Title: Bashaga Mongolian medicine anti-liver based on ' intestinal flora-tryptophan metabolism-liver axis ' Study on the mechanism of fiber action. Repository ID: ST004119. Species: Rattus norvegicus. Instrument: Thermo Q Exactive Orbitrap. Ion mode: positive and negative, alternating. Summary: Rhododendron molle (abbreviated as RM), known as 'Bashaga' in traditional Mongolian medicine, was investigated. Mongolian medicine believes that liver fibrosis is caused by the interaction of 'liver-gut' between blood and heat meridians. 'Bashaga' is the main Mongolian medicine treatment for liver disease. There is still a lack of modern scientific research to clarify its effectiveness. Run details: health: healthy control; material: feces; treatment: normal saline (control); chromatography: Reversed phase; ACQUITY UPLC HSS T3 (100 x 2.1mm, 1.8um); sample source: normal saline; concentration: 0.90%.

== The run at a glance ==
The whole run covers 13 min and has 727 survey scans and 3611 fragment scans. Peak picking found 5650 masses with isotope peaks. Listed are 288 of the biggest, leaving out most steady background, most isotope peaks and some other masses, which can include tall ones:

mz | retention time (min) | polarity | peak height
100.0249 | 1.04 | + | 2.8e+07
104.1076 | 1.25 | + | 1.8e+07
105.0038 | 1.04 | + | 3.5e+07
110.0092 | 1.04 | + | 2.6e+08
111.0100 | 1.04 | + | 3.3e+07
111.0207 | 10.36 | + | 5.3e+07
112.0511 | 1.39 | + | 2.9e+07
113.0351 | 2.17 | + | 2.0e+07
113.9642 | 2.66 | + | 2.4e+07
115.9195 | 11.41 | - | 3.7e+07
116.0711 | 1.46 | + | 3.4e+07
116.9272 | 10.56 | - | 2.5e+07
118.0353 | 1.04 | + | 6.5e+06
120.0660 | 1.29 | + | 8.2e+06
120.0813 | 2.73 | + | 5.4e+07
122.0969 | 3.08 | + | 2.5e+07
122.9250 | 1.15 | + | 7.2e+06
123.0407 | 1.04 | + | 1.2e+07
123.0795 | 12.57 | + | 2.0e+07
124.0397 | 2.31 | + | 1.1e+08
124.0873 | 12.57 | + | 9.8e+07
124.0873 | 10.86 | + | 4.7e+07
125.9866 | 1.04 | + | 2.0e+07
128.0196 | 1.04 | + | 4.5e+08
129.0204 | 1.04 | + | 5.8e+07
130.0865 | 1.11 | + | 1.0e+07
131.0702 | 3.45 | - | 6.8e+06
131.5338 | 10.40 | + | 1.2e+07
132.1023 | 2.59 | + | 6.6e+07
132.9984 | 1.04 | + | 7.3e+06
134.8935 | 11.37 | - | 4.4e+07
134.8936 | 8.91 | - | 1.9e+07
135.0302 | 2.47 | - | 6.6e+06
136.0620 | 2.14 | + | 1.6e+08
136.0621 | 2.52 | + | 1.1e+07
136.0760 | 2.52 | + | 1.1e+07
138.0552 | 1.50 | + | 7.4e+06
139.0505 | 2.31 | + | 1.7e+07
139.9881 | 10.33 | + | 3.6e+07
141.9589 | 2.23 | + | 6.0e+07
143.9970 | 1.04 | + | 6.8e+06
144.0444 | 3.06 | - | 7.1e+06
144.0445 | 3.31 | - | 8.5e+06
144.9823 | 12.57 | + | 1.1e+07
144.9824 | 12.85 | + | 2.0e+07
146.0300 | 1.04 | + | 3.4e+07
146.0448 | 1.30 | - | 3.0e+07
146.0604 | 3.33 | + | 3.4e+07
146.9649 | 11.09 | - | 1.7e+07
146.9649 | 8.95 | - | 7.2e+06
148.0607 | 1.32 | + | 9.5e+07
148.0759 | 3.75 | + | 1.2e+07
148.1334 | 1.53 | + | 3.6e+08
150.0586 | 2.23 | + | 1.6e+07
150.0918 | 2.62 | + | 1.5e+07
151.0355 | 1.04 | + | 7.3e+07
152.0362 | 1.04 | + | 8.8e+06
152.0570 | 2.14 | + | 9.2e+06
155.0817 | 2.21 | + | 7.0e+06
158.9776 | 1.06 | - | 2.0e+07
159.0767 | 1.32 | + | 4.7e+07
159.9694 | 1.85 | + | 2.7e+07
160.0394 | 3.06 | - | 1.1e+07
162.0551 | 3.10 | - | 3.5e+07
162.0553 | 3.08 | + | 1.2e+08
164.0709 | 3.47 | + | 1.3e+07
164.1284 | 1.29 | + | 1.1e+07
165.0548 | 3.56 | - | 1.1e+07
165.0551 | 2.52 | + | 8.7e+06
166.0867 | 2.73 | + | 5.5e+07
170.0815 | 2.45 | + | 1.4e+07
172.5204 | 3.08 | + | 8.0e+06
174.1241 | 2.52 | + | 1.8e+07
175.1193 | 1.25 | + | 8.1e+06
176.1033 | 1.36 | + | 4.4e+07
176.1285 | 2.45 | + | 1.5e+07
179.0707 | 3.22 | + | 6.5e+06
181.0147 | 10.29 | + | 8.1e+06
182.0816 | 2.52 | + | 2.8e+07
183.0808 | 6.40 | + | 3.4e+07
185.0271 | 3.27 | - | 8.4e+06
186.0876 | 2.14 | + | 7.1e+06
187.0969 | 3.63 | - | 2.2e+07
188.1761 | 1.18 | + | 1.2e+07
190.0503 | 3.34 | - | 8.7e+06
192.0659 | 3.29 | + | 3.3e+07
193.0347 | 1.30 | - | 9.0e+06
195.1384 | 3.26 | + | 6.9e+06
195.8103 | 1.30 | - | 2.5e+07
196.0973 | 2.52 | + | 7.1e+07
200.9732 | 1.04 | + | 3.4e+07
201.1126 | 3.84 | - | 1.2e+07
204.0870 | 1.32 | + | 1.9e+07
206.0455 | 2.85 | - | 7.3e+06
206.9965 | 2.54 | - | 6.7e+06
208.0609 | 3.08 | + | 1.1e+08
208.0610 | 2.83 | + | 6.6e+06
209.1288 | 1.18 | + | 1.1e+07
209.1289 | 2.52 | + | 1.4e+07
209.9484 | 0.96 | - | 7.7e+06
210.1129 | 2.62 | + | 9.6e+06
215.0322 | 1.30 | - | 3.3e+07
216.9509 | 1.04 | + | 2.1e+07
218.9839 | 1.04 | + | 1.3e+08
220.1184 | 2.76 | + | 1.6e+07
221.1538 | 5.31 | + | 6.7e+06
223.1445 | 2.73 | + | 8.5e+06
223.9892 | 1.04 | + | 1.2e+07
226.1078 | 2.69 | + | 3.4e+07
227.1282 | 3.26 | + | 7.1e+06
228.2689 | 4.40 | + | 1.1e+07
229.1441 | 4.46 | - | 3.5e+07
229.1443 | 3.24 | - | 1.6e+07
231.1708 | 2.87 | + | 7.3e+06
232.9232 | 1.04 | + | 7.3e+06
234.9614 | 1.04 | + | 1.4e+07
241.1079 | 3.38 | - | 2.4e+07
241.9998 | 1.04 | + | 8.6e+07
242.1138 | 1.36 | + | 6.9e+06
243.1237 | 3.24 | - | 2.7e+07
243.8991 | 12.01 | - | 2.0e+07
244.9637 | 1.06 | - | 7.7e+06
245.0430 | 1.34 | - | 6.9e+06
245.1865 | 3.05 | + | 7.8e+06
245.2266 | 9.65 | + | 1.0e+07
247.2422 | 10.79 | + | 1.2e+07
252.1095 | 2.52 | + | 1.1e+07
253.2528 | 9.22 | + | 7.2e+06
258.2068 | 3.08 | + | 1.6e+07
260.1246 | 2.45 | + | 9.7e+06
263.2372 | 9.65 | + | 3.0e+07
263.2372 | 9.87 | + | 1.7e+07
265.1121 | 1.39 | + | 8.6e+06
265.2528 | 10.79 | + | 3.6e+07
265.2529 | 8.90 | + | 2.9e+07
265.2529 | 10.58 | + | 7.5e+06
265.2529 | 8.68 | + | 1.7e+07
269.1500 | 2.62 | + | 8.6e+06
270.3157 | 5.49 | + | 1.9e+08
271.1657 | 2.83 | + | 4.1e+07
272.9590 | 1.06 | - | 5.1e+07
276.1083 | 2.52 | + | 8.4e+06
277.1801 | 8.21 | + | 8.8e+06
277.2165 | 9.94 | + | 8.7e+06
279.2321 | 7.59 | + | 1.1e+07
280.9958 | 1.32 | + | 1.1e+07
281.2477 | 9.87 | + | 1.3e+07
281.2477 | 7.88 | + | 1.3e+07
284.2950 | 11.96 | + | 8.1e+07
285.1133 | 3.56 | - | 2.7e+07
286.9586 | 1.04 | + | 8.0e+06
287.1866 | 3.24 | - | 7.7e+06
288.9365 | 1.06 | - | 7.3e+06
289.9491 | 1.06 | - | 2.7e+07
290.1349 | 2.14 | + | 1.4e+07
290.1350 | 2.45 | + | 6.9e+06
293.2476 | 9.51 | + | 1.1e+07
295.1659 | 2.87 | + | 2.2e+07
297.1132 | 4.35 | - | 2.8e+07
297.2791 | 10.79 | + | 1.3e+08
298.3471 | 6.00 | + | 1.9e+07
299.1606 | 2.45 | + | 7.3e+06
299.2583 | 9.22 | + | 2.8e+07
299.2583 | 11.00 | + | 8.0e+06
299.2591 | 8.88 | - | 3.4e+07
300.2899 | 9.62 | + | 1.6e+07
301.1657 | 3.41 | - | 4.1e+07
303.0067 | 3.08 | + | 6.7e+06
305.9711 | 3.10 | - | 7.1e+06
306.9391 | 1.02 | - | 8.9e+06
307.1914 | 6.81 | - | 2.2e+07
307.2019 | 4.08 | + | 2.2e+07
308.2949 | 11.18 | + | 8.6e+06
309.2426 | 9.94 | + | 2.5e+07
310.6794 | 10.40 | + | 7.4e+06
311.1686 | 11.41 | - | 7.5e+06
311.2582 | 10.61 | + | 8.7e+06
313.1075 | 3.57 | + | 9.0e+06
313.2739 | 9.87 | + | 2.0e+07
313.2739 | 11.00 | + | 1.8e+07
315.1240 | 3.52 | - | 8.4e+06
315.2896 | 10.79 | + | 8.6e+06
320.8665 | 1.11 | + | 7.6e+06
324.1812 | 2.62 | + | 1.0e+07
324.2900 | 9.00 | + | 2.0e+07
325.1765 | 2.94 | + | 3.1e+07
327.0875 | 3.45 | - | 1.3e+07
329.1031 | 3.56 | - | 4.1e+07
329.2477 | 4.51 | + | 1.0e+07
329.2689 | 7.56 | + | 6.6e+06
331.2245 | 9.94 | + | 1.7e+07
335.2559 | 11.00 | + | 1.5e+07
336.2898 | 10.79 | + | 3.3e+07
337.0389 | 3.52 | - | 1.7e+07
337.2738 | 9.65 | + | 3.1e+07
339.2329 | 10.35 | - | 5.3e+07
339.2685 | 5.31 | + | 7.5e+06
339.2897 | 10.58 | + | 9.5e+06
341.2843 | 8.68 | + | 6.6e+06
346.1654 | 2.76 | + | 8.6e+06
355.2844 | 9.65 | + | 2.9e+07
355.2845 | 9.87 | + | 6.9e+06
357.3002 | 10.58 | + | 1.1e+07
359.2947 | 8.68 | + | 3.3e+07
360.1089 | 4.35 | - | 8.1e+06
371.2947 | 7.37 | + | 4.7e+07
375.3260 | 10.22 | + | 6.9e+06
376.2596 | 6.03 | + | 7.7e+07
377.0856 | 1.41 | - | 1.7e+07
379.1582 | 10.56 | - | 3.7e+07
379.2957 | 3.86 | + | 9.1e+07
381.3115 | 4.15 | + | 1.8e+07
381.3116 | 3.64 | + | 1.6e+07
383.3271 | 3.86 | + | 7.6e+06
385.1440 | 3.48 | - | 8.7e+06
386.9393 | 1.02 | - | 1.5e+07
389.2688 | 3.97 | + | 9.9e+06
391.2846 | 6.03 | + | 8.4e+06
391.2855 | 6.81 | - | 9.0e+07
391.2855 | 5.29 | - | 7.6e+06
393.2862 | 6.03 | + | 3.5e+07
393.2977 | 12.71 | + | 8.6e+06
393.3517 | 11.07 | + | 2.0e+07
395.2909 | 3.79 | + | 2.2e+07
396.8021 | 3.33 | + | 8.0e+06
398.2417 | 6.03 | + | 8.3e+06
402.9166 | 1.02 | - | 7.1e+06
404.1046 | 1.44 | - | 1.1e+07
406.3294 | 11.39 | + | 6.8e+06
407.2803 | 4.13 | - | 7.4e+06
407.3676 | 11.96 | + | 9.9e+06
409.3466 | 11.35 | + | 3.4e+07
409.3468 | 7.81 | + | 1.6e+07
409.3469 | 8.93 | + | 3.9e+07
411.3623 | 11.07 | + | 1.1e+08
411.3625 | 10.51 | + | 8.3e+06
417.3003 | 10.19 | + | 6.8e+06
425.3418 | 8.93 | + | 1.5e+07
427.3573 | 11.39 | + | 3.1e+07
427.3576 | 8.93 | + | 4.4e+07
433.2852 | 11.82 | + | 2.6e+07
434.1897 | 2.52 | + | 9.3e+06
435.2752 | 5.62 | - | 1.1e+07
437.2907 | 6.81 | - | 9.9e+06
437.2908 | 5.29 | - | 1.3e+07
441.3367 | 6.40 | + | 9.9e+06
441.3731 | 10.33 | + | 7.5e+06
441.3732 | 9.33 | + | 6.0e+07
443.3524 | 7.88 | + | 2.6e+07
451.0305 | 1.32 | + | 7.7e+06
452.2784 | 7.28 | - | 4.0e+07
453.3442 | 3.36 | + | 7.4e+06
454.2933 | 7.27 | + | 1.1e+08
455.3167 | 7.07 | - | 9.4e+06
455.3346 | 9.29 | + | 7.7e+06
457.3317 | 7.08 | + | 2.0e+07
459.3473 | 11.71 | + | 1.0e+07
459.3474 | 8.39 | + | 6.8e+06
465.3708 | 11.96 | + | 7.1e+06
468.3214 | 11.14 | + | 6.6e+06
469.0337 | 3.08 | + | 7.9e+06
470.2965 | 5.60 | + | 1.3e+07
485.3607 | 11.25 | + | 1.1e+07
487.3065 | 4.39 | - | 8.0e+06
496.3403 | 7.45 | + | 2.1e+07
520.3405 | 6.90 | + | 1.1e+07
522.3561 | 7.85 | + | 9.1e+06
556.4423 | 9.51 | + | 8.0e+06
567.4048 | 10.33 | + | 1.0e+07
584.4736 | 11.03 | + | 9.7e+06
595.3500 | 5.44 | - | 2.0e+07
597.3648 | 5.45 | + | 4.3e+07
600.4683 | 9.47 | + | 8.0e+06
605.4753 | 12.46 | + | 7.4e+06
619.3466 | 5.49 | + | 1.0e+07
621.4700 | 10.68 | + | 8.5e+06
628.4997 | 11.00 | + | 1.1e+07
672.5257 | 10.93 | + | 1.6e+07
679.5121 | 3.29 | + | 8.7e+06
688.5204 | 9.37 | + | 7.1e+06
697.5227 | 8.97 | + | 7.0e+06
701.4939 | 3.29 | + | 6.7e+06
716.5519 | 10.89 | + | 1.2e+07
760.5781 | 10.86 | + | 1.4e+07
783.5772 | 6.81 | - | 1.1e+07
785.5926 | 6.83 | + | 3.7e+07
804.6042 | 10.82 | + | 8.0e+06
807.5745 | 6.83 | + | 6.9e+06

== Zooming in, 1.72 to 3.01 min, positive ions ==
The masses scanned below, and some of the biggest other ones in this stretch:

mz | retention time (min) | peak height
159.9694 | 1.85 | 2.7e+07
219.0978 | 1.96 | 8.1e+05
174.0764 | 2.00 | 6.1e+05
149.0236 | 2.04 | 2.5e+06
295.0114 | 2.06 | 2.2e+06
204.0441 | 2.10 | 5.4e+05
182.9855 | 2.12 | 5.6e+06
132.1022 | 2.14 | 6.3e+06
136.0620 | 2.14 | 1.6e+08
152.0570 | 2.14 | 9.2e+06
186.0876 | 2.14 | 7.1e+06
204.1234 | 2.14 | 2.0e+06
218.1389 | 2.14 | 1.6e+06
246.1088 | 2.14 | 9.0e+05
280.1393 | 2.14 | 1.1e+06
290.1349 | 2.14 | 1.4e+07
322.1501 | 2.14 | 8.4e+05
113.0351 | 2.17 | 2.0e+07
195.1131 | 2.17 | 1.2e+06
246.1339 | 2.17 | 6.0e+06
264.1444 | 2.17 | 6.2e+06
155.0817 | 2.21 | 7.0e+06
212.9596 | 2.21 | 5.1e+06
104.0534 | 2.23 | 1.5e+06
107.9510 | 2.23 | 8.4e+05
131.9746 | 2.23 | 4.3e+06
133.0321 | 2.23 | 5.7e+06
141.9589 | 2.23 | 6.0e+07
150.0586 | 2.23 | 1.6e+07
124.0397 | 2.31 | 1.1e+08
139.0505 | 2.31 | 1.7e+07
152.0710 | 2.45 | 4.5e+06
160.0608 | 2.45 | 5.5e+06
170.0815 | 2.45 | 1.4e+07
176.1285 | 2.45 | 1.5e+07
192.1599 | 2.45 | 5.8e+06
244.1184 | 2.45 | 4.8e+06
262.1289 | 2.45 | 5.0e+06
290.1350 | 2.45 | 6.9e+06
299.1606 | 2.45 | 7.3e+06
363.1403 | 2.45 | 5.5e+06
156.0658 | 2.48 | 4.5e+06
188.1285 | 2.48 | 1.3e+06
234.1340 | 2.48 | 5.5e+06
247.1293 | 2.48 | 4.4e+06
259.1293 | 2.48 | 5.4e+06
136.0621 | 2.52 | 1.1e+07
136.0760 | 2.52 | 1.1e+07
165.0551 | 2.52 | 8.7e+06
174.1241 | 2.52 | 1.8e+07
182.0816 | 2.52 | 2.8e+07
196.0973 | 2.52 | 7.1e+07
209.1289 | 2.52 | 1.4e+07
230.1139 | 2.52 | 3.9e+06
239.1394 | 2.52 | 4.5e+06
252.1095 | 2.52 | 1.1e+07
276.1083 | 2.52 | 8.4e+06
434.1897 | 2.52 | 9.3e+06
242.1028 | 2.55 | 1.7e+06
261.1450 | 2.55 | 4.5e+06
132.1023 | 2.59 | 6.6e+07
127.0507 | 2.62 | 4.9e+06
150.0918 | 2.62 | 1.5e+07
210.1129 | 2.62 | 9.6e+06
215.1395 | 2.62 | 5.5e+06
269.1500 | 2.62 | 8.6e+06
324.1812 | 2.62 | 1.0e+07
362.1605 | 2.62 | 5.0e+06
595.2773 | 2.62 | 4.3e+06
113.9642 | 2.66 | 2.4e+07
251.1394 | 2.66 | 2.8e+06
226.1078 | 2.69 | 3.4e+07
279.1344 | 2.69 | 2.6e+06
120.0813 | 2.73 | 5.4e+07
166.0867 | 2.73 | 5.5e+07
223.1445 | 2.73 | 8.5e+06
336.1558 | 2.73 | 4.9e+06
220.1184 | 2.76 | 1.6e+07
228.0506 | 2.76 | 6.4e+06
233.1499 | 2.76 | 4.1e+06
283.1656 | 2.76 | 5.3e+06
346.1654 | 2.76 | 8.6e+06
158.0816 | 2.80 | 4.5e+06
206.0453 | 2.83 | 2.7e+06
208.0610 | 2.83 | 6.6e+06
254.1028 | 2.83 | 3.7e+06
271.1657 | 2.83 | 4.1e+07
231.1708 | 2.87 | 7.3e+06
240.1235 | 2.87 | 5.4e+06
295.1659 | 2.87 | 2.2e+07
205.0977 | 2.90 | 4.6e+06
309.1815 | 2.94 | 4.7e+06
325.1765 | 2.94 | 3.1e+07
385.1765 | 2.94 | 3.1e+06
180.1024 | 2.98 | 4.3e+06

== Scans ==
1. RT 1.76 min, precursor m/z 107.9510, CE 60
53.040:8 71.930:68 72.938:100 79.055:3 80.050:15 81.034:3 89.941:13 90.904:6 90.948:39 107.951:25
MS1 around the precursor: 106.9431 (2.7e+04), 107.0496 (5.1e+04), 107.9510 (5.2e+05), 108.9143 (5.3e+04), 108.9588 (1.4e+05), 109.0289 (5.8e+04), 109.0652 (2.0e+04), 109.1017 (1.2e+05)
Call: Reads as inorganic or metal-containing ion.

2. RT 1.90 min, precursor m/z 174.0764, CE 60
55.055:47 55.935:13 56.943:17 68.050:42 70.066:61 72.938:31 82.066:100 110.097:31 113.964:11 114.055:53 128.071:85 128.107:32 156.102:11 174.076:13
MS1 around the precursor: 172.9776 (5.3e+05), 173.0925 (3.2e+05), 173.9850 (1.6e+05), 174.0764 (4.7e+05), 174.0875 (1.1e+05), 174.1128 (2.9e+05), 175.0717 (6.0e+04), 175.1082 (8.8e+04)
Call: C7H12NO4+; most likely C7H11NO4 as [M+H]+. No structure assigned. Likely class: Carboxylic acids and derivatives. The spectrum may be mixed.
Annotated peaks:
m/z 174.076 C7H12NO4+ precursor
m/z 128.071 C6H10NO2+ (loss of CH2O2)
m/z 114.055 C5H8NO2+ (loss of C2H4O2)
m/z 82.066 C5H8N+ (loss of C2H4O4)
m/z 70.066 C4H8N+
m/z 68.050 C4H6N+
m/z 55.055 C4H7+

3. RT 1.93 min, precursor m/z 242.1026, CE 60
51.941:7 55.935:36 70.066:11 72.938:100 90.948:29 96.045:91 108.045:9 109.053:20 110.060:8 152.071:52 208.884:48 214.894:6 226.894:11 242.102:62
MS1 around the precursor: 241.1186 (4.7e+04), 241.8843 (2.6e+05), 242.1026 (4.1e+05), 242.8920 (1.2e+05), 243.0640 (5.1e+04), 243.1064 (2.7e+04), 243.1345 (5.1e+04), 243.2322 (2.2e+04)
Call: Mass differences fit C6H10O4 to 96.045. Fragments with one fitting formula: 110.060 C6H8NO+, 108.045 C6H6NO+, 96.045 C5H6NO+, 70.066 C4H8N+. The spectrum may be mixed.

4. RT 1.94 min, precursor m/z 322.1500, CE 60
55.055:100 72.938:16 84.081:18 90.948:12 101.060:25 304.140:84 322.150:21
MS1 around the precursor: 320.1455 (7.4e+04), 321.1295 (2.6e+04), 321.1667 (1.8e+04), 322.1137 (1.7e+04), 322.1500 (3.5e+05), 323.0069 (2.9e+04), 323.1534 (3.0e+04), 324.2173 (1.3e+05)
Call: Ion formula probably C13H24NO8+.
Annotated peaks:
m/z 322.150 C13H24NO8+ precursor
m/z 101.060 C5H9O2+
m/z 84.081 C5H10N+
m/z 55.055 C4H7+

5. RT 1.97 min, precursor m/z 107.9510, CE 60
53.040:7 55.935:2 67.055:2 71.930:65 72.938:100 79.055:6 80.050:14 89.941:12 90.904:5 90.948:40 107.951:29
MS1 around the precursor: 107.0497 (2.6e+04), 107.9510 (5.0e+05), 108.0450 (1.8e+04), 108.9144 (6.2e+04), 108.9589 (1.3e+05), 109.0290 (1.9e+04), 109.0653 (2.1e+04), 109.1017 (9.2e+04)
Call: Reads as inorganic or metal-containing ion.

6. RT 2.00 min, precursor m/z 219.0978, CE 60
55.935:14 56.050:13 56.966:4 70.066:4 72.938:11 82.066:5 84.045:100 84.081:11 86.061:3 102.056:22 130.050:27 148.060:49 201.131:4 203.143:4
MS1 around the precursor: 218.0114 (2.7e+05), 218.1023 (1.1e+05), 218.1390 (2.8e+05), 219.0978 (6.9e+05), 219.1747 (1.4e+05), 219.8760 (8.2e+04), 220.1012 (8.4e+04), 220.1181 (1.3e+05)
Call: Likely Alanine glutamate, CC(N)C(=O)NC(CCC(=O)O)C(=O)O or a close isomer (C8H14N2O5, [M+H]+).
Annotated peaks:
m/z 130.050 C5H8NO3+ (loss of C3H7NO2)
m/z 102.056 C4H8NO2+
m/z 84.081 C5H10N+
m/z 84.045 C4H6NO+
m/z 82.066 C5H8N+
m/z 56.050 C3H6N+

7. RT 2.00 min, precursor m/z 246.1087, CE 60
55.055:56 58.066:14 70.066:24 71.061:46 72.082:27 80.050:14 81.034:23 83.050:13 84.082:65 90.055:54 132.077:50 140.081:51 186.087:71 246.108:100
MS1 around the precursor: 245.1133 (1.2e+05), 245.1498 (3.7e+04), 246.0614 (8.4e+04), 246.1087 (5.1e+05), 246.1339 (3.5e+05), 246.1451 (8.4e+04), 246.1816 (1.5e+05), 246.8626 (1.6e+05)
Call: Mass differences fit C2H4O2 to 186.087. Fragments with one fitting formula: 90.055 C3H8NO2+, 84.082 C5H10N+, 83.050 C5H7O+, 81.034 C5H5O+, 80.050 C5H6N+, 72.082 C4H10N+, 71.061 C3H7N2+, 70.066 C4H8N+, 58.066 C3H8N+. The spectrum may be mixed.

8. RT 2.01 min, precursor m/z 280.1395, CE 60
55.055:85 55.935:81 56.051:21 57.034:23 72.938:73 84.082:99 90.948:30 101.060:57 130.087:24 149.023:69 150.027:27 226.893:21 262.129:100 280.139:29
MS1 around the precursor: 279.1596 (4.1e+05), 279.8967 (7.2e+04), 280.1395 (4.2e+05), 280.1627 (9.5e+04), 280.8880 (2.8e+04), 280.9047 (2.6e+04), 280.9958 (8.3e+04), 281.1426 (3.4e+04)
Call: C11H22NO7+; most likely C11H21NO7 as [M+H]+. No structure assigned.

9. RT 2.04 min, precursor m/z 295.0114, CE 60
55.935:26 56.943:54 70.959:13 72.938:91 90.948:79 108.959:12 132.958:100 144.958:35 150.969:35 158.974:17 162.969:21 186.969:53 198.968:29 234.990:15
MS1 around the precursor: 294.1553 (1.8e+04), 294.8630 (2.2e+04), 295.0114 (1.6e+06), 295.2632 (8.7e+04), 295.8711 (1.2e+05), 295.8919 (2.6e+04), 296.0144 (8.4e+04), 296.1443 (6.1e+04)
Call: Reads as inorganic or metal-containing ion.

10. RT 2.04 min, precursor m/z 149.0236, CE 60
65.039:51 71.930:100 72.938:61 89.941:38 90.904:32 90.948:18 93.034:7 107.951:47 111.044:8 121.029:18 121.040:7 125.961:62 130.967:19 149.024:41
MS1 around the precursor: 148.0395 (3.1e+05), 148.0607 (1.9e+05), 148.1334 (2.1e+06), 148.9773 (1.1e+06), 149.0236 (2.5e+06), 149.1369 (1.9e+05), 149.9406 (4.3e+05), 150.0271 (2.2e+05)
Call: Reads as inorganic or metal-containing ion.

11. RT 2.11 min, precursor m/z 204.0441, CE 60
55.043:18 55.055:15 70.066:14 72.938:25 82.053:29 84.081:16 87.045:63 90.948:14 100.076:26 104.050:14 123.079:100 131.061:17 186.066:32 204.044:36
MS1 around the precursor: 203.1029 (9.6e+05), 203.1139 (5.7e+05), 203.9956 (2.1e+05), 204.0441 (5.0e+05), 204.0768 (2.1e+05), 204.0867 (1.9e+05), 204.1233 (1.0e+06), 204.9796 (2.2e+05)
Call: Fragments with one fitting formula: 131.061 C8H7N2+, 100.076 C5H10NO+, 87.045 C4H7O2+, 84.081 C5H10N+, 70.066 C4H8N+, 55.055 C4H7+. The spectrum may be mixed.

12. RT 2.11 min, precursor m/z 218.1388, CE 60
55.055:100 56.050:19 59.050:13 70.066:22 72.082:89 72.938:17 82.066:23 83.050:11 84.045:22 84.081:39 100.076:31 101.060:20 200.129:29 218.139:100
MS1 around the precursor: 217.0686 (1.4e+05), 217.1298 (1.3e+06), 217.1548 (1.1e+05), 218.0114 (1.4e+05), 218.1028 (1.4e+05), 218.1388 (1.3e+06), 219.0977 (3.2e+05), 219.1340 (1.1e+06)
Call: Composition C10H20NO4+; not identified further.
Annotated peaks:
m/z 218.139 C10H20NO4+ precursor
m/z 200.129 C10H18NO3+ (loss of H2O)
m/z 101.060 C5H9O2+
m/z 100.076 C5H10NO+
m/z 84.081 C5H10N+
m/z 84.045 C4H6NO+
m/z 83.050 C5H7O+
m/z 82.066 C5H8N+
m/z 72.082 C4H10N+
m/z 70.066 C4H8N+
m/z 59.050 C3H7O+
m/z 56.050 C3H6N+
m/z 55.055 C4H7+

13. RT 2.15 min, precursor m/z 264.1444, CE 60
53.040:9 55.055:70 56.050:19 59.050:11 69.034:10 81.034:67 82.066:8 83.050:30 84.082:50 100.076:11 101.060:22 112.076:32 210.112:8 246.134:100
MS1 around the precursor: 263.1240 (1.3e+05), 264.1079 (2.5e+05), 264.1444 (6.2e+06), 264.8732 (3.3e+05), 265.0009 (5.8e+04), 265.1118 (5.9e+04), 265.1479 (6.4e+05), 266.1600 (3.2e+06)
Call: C11H22NO6+; most likely C11H21NO6 as [M+H]+. No structure assigned.
Annotated peaks:
m/z 112.076 C6H10NO+
m/z 101.060 C5H9O2+
m/z 100.076 C5H10NO+
m/z 84.082 C5H10N+
m/z 83.050 C5H7O+
m/z 82.066 C5H8N+
m/z 81.034 C5H5O+
m/z 69.034 C4H5O+
m/z 59.050 C3H7O+
m/z 56.050 C3H6N+
m/z 55.055 C4H7+
m/z 53.040 C4H5+

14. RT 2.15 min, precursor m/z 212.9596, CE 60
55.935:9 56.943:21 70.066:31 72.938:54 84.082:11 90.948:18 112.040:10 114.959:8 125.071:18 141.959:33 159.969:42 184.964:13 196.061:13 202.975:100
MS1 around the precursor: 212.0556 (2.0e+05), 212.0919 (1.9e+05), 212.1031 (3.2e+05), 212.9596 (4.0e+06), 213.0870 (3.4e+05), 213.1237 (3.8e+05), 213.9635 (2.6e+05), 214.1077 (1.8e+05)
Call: Reads as inorganic or metal-containing ion.

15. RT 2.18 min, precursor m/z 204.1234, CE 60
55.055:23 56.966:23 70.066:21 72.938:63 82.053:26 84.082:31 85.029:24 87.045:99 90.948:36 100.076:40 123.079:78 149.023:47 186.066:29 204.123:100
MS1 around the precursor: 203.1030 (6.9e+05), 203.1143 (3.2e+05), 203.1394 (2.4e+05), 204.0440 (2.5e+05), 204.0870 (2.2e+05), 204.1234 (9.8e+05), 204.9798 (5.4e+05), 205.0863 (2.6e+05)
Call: Ion formula probably C9H18NO4+. This spectrum alone may not be enough to confirm it. The spectrum may be mixed.

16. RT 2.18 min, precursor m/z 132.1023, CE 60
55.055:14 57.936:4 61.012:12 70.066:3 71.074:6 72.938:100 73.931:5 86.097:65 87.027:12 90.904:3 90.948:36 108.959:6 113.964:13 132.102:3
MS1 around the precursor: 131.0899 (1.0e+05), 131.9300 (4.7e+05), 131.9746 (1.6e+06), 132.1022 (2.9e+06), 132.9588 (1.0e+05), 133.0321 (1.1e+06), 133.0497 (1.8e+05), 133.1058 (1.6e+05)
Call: Composition C6H14NO2+; not identified further. Some main peaks are unassigned, so the spectrum may be mixed.

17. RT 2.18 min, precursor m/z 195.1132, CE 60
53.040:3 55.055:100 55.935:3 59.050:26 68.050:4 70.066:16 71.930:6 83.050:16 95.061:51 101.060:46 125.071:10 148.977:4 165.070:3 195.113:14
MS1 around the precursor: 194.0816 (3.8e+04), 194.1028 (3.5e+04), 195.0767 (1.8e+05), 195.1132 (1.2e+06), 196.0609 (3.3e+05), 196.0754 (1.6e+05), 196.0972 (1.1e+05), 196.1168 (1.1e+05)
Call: Composition C10H15N2O2+; not identified further.
Annotated peaks:
m/z 195.113 C10H15N2O2+ precursor
m/z 125.071 C6H9N2O+ (loss of C4H6O)
m/z 101.060 C5H9O2+ (loss of C5H6N2)
m/z 95.061 C5H7N2+
m/z 83.050 C5H7O+
m/z 70.066 C4H8N+
m/z 59.050 C3H7O+
m/z 55.055 C4H7+

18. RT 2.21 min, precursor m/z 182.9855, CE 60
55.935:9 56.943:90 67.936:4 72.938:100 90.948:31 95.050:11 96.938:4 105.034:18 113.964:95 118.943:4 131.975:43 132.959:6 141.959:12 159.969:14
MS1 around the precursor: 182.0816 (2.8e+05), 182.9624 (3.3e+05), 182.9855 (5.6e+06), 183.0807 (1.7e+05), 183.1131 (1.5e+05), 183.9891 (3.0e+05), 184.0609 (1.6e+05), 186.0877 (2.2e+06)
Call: Reads as inorganic or metal-containing ion.

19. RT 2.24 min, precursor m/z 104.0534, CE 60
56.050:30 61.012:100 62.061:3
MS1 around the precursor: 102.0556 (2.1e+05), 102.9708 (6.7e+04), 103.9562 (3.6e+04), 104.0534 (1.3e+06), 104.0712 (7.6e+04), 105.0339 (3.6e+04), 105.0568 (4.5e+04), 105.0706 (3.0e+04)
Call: Composition C4H10NS+; not identified further. Possibly formed in the source.
Annotated peaks:
m/z 61.012 C2H5S+ (loss of C2H5N)
m/z 56.050 C3H6N+ (loss of CH4S)

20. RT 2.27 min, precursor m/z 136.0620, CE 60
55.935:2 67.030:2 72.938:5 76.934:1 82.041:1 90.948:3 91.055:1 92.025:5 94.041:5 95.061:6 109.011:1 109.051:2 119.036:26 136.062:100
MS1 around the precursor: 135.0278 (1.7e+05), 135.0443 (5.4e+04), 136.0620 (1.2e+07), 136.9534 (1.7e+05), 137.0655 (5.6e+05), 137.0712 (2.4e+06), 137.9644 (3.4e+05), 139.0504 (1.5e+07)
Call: Composition C5H6N5+; not identified further.
Annotated peaks:
m/z 136.062 C5H6N5+ precursor
m/z 119.036 C5H3N4+ (loss of NH3)
m/z 109.051 C4H5N4+ (loss of HCN)
m/z 94.041 C4H4N3+ (loss of CH2N2)
m/z 92.025 C4H2N3+ (loss of CH4N2)
m/z 67.030 C3H3N2+ (loss of C2H3N3)

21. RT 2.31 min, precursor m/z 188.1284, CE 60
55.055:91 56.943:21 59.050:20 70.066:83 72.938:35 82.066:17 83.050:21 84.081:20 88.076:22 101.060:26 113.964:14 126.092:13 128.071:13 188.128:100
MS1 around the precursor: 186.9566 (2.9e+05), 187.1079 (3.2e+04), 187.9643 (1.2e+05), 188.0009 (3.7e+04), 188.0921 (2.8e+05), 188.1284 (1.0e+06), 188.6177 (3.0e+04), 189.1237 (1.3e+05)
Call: Composition C9H18NO3+; not identified further.
Annotated peaks:
m/z 188.128 C9H18NO3+ precursor
m/z 128.071 C6H10NO2+ (loss of C3H8O)
m/z 126.092 C7H12NO+ (loss of C2H6O2)
m/z 101.060 C5H9O2+ (loss of C4H9NO)
m/z 88.076 C4H10NO+
m/z 84.081 C5H10N+
m/z 83.050 C5H7O+
m/z 82.066 C5H8N+
m/z 70.066 C4H8N+
m/z 59.050 C3H7O+
m/z 55.055 C4H7+

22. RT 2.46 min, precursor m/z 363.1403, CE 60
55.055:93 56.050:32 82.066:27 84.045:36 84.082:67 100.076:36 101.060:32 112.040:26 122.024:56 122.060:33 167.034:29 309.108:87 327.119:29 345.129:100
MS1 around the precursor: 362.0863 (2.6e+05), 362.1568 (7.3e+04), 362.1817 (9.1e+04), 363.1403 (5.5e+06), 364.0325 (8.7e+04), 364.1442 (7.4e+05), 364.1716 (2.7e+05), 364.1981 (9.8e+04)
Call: Fragments with one fitting formula: 122.060 C7H8NO+, 112.040 C5H6NO2+, 101.060 C5H9O2+, 100.076 C5H10NO+, 84.082 C5H10N+, 84.045 C4H6NO+, 82.066 C5H8N+.

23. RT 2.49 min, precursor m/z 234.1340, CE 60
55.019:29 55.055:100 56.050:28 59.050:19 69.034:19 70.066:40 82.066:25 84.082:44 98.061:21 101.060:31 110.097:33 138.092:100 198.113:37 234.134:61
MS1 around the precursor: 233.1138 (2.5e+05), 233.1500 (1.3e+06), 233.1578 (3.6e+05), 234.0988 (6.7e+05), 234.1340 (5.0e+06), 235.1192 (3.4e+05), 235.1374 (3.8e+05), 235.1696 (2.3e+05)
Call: C10H20NO5+; most likely C10H19NO5 as [M+H]+. No structure assigned.
Annotated peaks:
m/z 234.134 C10H20NO5+ precursor
m/z 138.092 C8H12NO+
m/z 110.097 C7H12N+
m/z 101.060 C5H9O2+
m/z 98.061 C5H8NO+
m/z 84.082 C5H10N+
m/z 82.066 C5H8N+
m/z 70.066 C4H8N+
m/z 69.034 C4H5O+
m/z 59.050 C3H7O+
m/z 56.050 C3H6N+
m/z 55.055 C4H7+
m/z 55.019 C3H3O+

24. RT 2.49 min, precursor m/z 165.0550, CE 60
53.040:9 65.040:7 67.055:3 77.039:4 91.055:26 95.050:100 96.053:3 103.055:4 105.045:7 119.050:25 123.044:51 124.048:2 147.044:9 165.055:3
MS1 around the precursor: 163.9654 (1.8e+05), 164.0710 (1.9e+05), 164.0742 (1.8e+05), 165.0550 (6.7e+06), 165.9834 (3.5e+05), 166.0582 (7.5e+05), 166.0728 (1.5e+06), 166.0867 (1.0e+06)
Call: Composition C9H9O3+; not identified further.
Annotated peaks:
m/z 165.055 C9H9O3+ precursor
m/z 147.044 C9H7O2+ (loss of H2O)
m/z 123.044 C7H7O2+ (loss of C2H2O)
m/z 119.050 C8H7O+ (loss of CH2O2)
m/z 95.050 C6H7O+ (loss of C3H2O2)
m/z 91.055 C7H7+ (loss of C2H2O3)
m/z 77.039 C6H5+ (loss of C3H4O3)
m/z 65.040 C5H5+
m/z 53.040 C4H5+

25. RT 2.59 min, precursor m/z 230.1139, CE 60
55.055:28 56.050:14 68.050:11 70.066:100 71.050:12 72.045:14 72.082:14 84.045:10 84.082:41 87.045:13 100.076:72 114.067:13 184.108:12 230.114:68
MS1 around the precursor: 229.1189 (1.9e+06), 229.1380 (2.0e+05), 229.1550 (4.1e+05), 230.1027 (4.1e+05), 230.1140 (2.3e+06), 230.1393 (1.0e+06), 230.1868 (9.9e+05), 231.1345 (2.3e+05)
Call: Composition C9H16N3O4+; not identified further.
Annotated peaks:
m/z 230.114 C9H16N3O4+ precursor
m/z 184.108 C8H14N3O2+ (loss of CH2O2)
m/z 114.067 C4H8N3O+
m/z 100.076 C5H10NO+
m/z 87.045 C4H7O2+
m/z 84.082 C5H10N+
m/z 84.045 C4H6NO+
m/z 72.082 C4H10N+
m/z 72.045 C3H6NO+
m/z 71.050 C4H7O+
m/z 70.066 C4H8N+
m/z 68.050 C4H6N+
m/z 56.050 C3H6N+
m/z 55.055 C4H7+

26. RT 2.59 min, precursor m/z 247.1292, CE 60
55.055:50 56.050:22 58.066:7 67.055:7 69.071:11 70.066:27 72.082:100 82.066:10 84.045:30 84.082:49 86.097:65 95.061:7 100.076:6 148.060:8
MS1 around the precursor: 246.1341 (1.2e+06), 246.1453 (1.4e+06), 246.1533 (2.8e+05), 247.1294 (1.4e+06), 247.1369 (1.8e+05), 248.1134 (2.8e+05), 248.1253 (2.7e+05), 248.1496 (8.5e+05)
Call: C10H19N2O5+; most likely C10H18N2O5 as [M+H]+. No structure assigned. Likely class: Carboxylic acids and derivatives.
Chance of each structure for C10H18N2O5 [M+H]+:
gamma-glutamylvaline, CC(C)C(NC(=O)CCC(N)C(=O)O)C(=O)O, p=0.07
Val-Glu, CC(C)C(N)C(=O)NC(CCC(=O)O)C(=O)O, p=0.04
something else, p=0.89
Annotated peaks:
m/z 148.060 C5H10NO4+ (loss of C5H9NO)
m/z 100.076 C5H10NO+
m/z 95.061 C5H7N2+
m/z 86.097 C5H12N+
m/z 84.082 C5H10N+
m/z 84.045 C4H6NO+
m/z 82.066 C5H8N+
m/z 72.082 C4H10N+
m/z 70.066 C4H8N+
m/z 69.071 C5H9+
m/z 67.055 C5H7+
m/z 58.066 C3H8N+
m/z 56.050 C3H6N+
m/z 55.055 C4H7+

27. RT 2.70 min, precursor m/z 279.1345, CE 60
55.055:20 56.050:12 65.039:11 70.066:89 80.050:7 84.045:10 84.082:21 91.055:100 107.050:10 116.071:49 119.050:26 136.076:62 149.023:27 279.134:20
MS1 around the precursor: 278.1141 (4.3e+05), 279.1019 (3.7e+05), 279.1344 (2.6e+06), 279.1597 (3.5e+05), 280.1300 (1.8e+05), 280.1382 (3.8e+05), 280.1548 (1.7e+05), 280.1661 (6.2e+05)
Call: [M+H]+ of C14H18N2O4. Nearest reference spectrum tyrosyl-proline, NC(Cc1ccc(O)cc1)C(=O)N1CCCC1C(=O)O; the fit is partial, so an isomer is as likely.
Annotated peaks:
m/z 279.134 C14H19N2O4+ precursor
m/z 136.076 C8H10NO+
m/z 119.050 C8H7O+
m/z 116.071 C5H10NO2+
m/z 107.050 C7H7O+
m/z 91.055 C7H7+
m/z 84.082 C5H10N+
m/z 70.066 C4H8N+

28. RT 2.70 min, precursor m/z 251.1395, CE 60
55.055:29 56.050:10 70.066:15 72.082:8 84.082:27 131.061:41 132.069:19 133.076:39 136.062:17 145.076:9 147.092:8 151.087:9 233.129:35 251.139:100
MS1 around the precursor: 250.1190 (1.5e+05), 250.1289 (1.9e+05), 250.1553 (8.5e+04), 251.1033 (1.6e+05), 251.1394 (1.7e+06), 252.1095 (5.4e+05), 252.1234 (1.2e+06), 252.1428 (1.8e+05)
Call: Ion formula probably C13H19N2O3+. This ion alone may not settle the call.
Annotated peaks:
m/z 251.139 C13H19N2O3+ precursor
m/z 233.129 C13H17N2O2+ (loss of H2O)
m/z 151.087 C8H11N2O+
m/z 147.092 C9H11N2+
m/z 145.076 C9H9N2+
m/z 133.076 C8H9N2+
m/z 132.069 C8H8N2+•
m/z 131.061 C8H7N2+
m/z 84.082 C5H10N+
m/z 72.082 C4H10N+
m/z 70.066 C4H8N+
m/z 56.050 C3H6N+
m/z 55.055 C4H7+

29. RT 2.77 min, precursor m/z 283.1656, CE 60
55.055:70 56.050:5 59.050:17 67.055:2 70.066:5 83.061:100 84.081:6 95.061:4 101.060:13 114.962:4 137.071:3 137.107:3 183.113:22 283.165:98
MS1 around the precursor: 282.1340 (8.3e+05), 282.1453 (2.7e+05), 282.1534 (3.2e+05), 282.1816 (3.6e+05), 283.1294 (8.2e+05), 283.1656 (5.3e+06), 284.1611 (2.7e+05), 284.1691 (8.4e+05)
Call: Composition C14H23N2O4+; not identified further. This ion alone may not settle the call.
Annotated peaks:
m/z 283.165 C14H23N2O4+ precursor
m/z 183.113 C9H15N2O2+
m/z 101.060 C5H9O2+
m/z 84.081 C5H10N+
m/z 83.061 C4H7N2+
m/z 70.066 C4H8N+
m/z 59.050 C3H7O+
m/z 56.050 C3H6N+
m/z 55.055 C4H7+

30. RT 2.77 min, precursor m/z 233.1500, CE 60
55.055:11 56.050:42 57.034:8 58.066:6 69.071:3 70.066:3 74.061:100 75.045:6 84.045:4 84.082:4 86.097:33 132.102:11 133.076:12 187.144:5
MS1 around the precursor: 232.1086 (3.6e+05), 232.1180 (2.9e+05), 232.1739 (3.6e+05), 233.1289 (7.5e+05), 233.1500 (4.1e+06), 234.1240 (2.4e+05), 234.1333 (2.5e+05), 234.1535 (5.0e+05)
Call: C10H21N2O4+; most likely C10H20N2O4 as [M+H]+. No structure assigned.
Chance of each structure for C10H20N2O4 [M+H]+:
Threonylleucine, CC(C)CC(NC(=O)C(N)C(C)O)C(=O)O, p=0.08
Thr-Ile, CCC(C)C(NC(=O)C(N)C(C)O)C(=O)O, p=0.04
something else, p=0.88
Annotated peaks:
m/z 187.144 C9H19N2O2+ (loss of CH2O2)
m/z 133.076 C8H9N2+
m/z 132.102 C6H14NO2+
m/z 86.097 C5H12N+
m/z 84.082 C5H10N+
m/z 84.045 C4H6NO+
m/z 75.045 C3H7O2+
m/z 74.061 C3H8NO+
m/z 58.066 C3H8N+
m/z 57.034 C3H5O+
m/z 56.050 C3H6N+
m/z 55.055 C4H7+

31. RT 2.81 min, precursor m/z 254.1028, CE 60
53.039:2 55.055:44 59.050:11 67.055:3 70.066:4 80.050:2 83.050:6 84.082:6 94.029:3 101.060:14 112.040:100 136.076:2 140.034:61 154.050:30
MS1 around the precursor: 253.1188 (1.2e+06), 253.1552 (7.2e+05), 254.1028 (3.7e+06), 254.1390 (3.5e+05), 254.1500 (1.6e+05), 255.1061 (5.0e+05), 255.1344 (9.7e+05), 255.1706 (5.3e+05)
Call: Composition C12H16NO5+; not identified further.
Annotated peaks:
m/z 154.050 C7H8NO3+
m/z 140.034 C6H6NO3+
m/z 112.040 C5H6NO2+
m/z 101.060 C5H9O2+
m/z 84.082 C5H10N+
m/z 83.050 C5H7O+
m/z 59.050 C3H7O+
m/z 55.055 C4H7+

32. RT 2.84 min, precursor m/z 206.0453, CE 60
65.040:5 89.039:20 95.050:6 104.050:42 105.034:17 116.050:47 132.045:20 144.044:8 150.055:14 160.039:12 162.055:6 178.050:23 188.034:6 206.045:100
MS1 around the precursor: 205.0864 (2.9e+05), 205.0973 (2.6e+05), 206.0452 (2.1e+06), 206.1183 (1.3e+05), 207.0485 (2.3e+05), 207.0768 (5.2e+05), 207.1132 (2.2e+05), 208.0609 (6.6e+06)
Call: C10H8NO4+; most likely C10H7NO4 as [M+H]+. No structure assigned.
Annotated peaks:
m/z 206.045 C10H8NO4+ precursor
m/z 188.034 C10H6NO3+ (loss of H2O)
m/z 178.050 C9H8NO3+ (loss of CO)
m/z 162.055 C9H8NO2+ (loss of CO2)
m/z 160.039 C9H6NO2+ (loss of CH2O2)
m/z 150.055 C8H8NO2+ (loss of C2O2)
m/z 144.044 C9H6NO+ (loss of CH2O3)
m/z 132.045 C8H6NO+ (loss of C2H2O3)
m/z 116.050 C8H6N+ (loss of C2H2O4)
m/z 105.034 C7H5O+
m/z 104.050 C7H6N+
m/z 89.039 C7H5+
m/z 65.040 C5H5+

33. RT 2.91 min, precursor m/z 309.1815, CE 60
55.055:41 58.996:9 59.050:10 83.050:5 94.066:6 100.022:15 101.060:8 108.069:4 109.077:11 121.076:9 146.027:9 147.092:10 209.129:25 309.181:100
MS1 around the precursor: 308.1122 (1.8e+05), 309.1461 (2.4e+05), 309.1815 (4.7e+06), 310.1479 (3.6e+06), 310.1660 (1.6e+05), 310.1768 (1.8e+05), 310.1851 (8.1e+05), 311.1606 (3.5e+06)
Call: Ion formula probably C16H25N2O4+. This spectrum alone may not be enough to confirm it.
Annotated peaks:
m/z 309.181 C16H25N2O4+ precursor
m/z 209.129 C11H17N2O2+
m/z 147.092 C9H11N2+
m/z 121.076 C7H9N2+
m/z 109.077 C6H9N2+
m/z 108.069 C6H8N2+•
m/z 101.060 C5H9O2+
m/z 94.066 C6H8N+
m/z 83.050 C5H7O+
m/z 59.050 C3H7O+
m/z 55.055 C4H7+

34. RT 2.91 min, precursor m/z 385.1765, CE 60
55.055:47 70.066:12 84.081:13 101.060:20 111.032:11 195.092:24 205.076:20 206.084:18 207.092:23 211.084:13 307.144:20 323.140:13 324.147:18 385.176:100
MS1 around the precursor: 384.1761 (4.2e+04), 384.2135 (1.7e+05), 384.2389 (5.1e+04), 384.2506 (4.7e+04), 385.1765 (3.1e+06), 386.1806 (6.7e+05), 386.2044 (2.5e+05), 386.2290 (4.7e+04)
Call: Fragments with one fitting formula: 101.060 C5H9O2+, 84.081 C5H10N+, 70.066 C4H8N+.

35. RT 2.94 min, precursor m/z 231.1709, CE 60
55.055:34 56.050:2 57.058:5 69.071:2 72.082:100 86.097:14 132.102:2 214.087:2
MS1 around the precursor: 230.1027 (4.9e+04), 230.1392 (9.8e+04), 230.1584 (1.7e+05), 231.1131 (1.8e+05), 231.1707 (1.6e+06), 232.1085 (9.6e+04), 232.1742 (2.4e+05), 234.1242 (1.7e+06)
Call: Tentatively Valylleucine, CC(C)CC(NC(=O)C(N)C(C)C)C(=O)O or a related isomer (C11H22N2O3, [M+H]+).
Annotated peaks:
m/z 86.097 C5H12N+
m/z 72.082 C4H10N+
m/z 55.055 C4H7+

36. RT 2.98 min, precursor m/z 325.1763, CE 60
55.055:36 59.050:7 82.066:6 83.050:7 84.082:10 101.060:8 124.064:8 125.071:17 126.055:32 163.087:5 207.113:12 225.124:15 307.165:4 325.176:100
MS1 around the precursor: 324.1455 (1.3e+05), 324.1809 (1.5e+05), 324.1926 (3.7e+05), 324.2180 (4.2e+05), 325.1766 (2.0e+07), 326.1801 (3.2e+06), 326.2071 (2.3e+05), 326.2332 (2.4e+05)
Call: Ion formula probably C16H25N2O5+. This spectrum alone may not be enough to confirm it.
Annotated peaks:
m/z 325.176 C16H25N2O5+ precursor
m/z 207.113 C11H15N2O2+
m/z 163.087 C9H11N2O+
m/z 126.055 C6H8NO2+
m/z 125.071 C6H9N2O+
m/z 124.064 C6H8N2O+•
m/z 101.060 C5H9O2+
m/z 84.082 C5H10N+
m/z 83.050 C5H7O+
m/z 82.066 C5H8N+
m/z 59.050 C3H7O+
m/z 55.055 C4H7+

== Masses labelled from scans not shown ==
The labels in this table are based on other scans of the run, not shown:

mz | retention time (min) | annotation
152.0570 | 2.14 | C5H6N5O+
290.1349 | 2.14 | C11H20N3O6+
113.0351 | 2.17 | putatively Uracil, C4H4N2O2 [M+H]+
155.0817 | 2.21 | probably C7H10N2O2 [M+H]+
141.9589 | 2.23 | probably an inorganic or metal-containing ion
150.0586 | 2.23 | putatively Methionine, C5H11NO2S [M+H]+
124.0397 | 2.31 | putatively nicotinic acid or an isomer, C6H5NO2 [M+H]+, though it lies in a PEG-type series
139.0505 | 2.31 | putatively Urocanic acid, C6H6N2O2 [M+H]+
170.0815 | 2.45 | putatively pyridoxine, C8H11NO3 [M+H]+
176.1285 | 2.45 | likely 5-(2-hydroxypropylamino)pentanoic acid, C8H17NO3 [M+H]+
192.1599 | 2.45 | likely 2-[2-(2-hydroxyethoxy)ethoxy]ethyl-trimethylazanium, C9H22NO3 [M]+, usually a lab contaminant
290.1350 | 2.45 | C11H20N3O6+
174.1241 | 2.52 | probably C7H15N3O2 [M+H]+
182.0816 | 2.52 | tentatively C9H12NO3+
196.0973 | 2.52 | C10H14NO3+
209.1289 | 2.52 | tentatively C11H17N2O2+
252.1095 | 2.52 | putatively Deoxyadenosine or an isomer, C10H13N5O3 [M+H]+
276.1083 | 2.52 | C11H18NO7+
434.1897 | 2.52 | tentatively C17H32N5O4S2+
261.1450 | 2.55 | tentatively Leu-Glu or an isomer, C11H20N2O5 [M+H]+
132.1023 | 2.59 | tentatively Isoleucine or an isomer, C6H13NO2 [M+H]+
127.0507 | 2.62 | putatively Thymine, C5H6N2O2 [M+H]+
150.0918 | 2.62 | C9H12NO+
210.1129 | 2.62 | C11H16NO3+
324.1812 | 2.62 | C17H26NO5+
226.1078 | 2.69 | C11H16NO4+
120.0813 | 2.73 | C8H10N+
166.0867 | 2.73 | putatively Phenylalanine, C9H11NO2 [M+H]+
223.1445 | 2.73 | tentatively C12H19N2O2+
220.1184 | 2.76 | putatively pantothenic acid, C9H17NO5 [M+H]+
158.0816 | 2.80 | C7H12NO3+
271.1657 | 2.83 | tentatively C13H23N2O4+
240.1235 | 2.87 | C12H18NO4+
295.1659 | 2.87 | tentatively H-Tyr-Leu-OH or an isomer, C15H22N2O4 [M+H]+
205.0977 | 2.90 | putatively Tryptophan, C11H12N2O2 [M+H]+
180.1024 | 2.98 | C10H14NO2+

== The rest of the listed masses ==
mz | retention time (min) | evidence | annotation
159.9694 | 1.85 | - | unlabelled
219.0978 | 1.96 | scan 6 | likely Alanine glutamate or an isomer, C8H14N2O5 [M+H]+
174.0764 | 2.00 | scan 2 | probably C7H11NO4 [M+H]+ (the spectrum may be mixed)
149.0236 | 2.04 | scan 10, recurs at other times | probably an inorganic or metal-containing ion (perhaps background, or a peak's tail)
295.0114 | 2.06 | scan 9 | probably an inorganic or metal-containing ion
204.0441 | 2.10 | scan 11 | unlabelled
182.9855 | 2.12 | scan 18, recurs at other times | probably an inorganic or metal-containing ion (perhaps background, or a peak's tail)
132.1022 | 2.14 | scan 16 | probably C6H14NO2+ (the spectrum may be mixed)
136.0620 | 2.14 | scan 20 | C5H6N5+
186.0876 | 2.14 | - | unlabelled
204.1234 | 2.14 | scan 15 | tentatively C9H18NO4+ (the spectrum may be mixed)
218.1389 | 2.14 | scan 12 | C10H20NO4+
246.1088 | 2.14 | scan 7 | unlabelled
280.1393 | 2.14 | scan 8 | probably C11H21NO7 [M+H]+
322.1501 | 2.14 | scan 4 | tentatively C13H24NO8+
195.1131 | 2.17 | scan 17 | C10H15N2O2+
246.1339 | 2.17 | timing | probably [M+H-H2O]+ of the molecule that gives 264.1444 (C11H21NO6)
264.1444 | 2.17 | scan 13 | probably C11H21NO6 [M+H]+
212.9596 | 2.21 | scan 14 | probably an inorganic or metal-containing ion
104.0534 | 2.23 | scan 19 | C4H10NS+
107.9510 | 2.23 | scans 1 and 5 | probably an inorganic or metal-containing ion
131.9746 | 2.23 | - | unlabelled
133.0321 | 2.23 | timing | probably [M+H-NH3]+ of the molecule that gives 150.0586 (putatively Methionine)
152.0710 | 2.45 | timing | probably [M+H-H2O]+ of the molecule that gives 170.0815 (putatively pyridoxine)
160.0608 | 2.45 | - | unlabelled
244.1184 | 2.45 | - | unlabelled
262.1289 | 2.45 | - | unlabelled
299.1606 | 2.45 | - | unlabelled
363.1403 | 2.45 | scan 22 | unlabelled
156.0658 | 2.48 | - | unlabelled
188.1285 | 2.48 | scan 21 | C9H18NO3+
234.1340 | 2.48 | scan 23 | probably C10H19NO5 [M+H]+
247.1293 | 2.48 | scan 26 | probably C10H18N2O5 [M+H]+
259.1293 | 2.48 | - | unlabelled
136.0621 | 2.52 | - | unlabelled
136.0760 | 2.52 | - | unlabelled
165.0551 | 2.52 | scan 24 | C9H9O3+
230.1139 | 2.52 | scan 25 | C9H16N3O4+
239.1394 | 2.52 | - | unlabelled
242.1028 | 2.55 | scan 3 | unlabelled
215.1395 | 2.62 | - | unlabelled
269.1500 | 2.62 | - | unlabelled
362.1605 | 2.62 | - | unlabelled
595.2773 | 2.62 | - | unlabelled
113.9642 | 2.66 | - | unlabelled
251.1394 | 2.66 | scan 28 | tentatively C13H19N2O3+
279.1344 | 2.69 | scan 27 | tentatively tyrosyl-proline or an isomer, C14H18N2O4 [M+H]+
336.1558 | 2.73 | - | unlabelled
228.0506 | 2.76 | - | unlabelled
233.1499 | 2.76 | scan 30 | probably C10H20N2O4 [M+H]+
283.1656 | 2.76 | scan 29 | probably C14H23N2O4+
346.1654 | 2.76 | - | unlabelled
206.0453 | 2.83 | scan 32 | probably C10H7NO4 [M+H]+
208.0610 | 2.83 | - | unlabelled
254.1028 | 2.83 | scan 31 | C12H16NO5+
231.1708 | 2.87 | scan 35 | tentatively Valylleucine or an isomer, C11H22N2O3 [M+H]+
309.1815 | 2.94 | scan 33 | tentatively C16H25N2O4+
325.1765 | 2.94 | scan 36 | tentatively C16H25N2O5+
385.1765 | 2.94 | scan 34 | unlabelled

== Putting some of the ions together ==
- At 2.17 min, 2 masses probably come from one molecule, C11H21NO6: 264.1444 [M+H]+ and 246.1339 [M+H-H2O]+.
- At 2.23 min, 2 masses probably come from one molecule, putatively Methionine (C5H11NO2S): 150.0586 [M+H]+ and 133.0321 [M+H-NH3]+.
- At 2.45 min, 2 masses probably come from one molecule, putatively pyridoxine (C8H11NO3): 170.0815 [M+H]+ and 152.0710 [M+H-H2O]+.